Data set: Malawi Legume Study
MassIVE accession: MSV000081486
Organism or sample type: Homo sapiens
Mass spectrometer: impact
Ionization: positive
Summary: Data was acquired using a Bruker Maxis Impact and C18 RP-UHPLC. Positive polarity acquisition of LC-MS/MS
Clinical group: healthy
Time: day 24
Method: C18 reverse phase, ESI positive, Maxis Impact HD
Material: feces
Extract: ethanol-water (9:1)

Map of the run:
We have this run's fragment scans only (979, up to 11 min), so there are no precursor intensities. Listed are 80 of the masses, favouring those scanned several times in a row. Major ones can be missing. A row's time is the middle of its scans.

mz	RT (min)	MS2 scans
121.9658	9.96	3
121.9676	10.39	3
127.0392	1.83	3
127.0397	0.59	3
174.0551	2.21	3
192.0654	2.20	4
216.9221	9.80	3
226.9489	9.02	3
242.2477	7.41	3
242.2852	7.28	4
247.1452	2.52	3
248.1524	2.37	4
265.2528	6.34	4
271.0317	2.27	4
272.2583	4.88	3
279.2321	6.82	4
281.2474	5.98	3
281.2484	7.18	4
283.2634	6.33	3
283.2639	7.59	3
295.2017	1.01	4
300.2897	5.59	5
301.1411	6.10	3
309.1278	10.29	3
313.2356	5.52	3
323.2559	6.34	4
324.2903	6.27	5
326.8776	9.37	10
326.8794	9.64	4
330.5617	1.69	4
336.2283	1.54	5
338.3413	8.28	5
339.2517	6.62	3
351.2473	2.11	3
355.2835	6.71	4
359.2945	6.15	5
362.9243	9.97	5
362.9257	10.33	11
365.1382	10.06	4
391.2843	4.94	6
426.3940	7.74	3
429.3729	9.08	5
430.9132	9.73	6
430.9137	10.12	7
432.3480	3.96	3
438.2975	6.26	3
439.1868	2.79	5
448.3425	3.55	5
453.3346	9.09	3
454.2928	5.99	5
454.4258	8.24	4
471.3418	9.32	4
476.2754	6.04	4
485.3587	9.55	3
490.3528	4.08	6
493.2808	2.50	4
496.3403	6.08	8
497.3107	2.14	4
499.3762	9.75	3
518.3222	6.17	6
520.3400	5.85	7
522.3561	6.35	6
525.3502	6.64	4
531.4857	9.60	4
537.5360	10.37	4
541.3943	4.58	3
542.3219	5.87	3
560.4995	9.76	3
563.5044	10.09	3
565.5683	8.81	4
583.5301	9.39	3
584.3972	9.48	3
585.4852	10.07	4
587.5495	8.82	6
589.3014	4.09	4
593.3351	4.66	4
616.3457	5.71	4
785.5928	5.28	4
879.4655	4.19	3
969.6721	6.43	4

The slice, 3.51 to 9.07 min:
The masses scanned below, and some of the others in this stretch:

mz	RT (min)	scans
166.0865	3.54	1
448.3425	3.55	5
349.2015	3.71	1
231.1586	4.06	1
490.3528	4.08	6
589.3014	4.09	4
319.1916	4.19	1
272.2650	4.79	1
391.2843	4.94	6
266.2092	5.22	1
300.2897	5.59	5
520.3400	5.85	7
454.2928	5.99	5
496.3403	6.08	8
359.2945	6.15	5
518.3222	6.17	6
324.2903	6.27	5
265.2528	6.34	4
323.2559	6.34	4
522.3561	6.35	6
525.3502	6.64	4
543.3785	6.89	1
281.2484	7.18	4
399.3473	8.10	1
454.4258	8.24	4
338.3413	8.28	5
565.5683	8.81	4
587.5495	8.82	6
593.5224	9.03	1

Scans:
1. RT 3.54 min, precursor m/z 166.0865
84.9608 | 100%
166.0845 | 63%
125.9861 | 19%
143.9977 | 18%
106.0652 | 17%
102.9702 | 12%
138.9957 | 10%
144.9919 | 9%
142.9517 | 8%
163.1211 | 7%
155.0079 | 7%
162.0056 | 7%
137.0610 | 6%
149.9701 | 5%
Neutral losses: C2H4O2 to 106.0652. Small ions: 137.0610 C8H9O2+, 106.0652 C7H8N+.

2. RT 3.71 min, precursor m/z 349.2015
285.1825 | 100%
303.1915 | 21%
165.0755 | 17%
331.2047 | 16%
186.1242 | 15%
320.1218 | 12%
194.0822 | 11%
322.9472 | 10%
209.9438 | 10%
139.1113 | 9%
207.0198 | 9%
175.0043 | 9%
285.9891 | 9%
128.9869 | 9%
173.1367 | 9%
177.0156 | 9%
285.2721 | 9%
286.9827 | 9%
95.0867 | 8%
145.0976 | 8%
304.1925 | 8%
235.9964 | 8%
Ion C20H29O5+, likely [M+H]+ of C20H28O5; structure open.

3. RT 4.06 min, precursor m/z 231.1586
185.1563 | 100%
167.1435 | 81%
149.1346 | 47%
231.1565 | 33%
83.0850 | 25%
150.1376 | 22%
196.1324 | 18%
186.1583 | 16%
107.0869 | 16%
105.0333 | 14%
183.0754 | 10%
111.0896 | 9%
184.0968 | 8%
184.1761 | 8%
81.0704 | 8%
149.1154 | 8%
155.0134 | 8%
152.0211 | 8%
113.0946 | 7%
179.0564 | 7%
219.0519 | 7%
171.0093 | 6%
Ion C12H23O4+, likely [M+H]+ of C12H22O4; structure open.

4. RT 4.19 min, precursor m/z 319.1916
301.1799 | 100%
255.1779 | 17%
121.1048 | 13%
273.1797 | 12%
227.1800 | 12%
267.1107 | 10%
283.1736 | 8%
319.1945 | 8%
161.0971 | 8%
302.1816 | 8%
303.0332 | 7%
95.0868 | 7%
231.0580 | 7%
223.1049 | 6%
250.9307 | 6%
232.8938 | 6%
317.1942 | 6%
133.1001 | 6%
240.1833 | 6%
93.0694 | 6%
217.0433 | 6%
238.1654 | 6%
Ion C19H27O4+, likely [M+H]+ of C19H26O4; structure open. (p = 0.74).
Annotated peaks:
- 93.0694 C7H9+
- 95.0868 C7H11+
- 133.1001 C10H13+ (C9H14O4 lost)
- 161.0971 C11H13O+ (C8H14O3 lost)
- 227.1800 C17H23+ (C2H4O4 lost)
- 301.1799 C19H25O3+ (H2O lost)

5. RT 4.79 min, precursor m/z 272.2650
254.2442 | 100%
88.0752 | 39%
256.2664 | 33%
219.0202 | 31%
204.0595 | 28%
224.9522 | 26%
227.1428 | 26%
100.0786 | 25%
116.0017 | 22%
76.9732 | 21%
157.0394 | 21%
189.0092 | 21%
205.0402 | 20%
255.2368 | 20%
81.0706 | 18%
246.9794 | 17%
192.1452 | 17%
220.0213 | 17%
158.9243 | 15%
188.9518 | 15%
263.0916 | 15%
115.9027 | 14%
Unknown.

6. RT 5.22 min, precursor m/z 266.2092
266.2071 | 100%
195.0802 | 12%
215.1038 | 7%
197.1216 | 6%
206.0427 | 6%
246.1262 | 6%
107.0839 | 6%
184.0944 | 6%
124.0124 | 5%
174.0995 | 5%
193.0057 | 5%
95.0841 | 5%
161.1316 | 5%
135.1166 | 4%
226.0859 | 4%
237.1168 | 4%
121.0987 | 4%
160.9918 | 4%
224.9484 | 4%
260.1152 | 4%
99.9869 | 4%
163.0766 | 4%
Composition C14H29NNaO2+; not identified further. Another ion of the same compound would help confirm this.

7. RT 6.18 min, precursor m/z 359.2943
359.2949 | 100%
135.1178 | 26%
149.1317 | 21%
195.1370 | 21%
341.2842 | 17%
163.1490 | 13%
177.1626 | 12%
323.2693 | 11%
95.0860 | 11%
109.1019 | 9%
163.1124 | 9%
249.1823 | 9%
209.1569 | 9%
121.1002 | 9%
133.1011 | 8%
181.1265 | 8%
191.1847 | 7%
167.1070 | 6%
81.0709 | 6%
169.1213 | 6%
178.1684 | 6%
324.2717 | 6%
Composition C24H39O2+; not identified further. (p = 1.00).
Annotated peaks:
- 81.0709 C6H9+
- 95.0860 C7H11+
- 109.1019 C8H13+
- 121.1002 C9H13+
- 133.1011 C10H13+
- 135.1178 C10H15+
- 149.1317 C11H17+
- 163.1124 C11H15O+ (C13H24O lost)
- 163.1490 C12H19+ (C12H20O2 lost)
- 167.1070 C10H15O2+ (C14H24 lost)
- 169.1213 C10H17O2+ (C14H22 lost)
- 177.1626 C13H21+ (C11H18O2 lost)
- 195.1370 C12H19O2+ (C12H20 lost)
- 341.2842 C24H37O+ (H2O lost)
- 359.2949 C24H39O2+ (precursor)

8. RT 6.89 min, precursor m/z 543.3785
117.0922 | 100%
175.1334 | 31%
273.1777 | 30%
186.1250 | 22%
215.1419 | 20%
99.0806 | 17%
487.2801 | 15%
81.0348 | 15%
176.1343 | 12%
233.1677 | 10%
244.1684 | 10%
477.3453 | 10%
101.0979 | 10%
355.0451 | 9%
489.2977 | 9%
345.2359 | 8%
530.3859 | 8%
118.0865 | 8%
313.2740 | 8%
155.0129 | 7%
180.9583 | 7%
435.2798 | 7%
Small ions: 118.0865 C5H12NO2+, 117.0922 C6H13O2+, 81.0348 C5H5O+.

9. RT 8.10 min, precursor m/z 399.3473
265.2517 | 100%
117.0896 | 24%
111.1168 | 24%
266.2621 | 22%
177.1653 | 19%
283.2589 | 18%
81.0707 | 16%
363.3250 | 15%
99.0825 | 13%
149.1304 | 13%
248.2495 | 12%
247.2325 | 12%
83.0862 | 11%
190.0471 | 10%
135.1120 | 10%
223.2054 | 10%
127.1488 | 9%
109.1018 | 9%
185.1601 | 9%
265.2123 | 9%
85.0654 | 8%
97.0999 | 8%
Composition C24H47O4+; not identified further. (p = 0.97).
Possible structures for C24H46O4 [M+H]+ (probability):
- 2,2-bis(hydroxymethyl)butyl (Z)-octadec-9-enoate, CCCCCCCCC=CCCCCCCCC(=O)OCC(CC)(CO)CO 0.07
- other 0.93
Annotated peaks:
- 81.0707 C6H9+
- 83.0862 C6H11+
- 85.0654 C5H9O+
- 109.1018 C8H13+
- 111.1168 C8H15+
- 127.1488 C9H19+
- 177.1653 C13H21+
- 223.2054 C15H27O+ (C9H20O3 lost)
- 265.2517 C18H33O+ (C6H14O3 lost)
- 363.3250 C24H43O2+ (2 H2O lost)

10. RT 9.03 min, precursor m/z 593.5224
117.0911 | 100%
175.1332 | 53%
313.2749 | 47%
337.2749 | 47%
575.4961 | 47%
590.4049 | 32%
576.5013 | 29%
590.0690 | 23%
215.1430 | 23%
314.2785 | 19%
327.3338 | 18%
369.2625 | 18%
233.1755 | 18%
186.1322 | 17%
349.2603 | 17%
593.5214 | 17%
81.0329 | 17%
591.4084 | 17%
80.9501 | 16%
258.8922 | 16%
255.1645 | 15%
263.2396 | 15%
Unassigned.

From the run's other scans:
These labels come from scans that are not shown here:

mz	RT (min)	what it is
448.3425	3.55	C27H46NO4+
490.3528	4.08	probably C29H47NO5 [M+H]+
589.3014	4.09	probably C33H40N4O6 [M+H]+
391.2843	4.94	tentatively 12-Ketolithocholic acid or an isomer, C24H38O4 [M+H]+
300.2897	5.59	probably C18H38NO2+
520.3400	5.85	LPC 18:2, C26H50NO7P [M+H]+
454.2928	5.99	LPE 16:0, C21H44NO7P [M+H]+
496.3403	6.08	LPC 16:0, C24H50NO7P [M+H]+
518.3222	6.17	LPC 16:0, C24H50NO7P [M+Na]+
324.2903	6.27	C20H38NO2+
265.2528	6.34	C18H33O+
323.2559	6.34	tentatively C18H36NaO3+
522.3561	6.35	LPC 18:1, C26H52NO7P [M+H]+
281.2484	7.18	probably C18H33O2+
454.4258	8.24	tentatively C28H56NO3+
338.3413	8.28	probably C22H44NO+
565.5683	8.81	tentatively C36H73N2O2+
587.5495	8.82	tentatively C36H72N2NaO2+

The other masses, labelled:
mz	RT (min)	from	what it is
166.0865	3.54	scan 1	unknown
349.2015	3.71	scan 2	probably C20H28O5 [M+H]+
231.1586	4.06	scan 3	probably C12H22O4 [M+H]+
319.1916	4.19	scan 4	probably C19H26O4 [M+H]+
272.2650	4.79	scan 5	unknown
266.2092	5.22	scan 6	probably C14H29NNaO2+
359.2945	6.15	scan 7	C24H39O2+
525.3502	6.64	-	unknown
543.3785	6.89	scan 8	unknown
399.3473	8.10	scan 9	C24H47O4+
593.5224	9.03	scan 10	unknown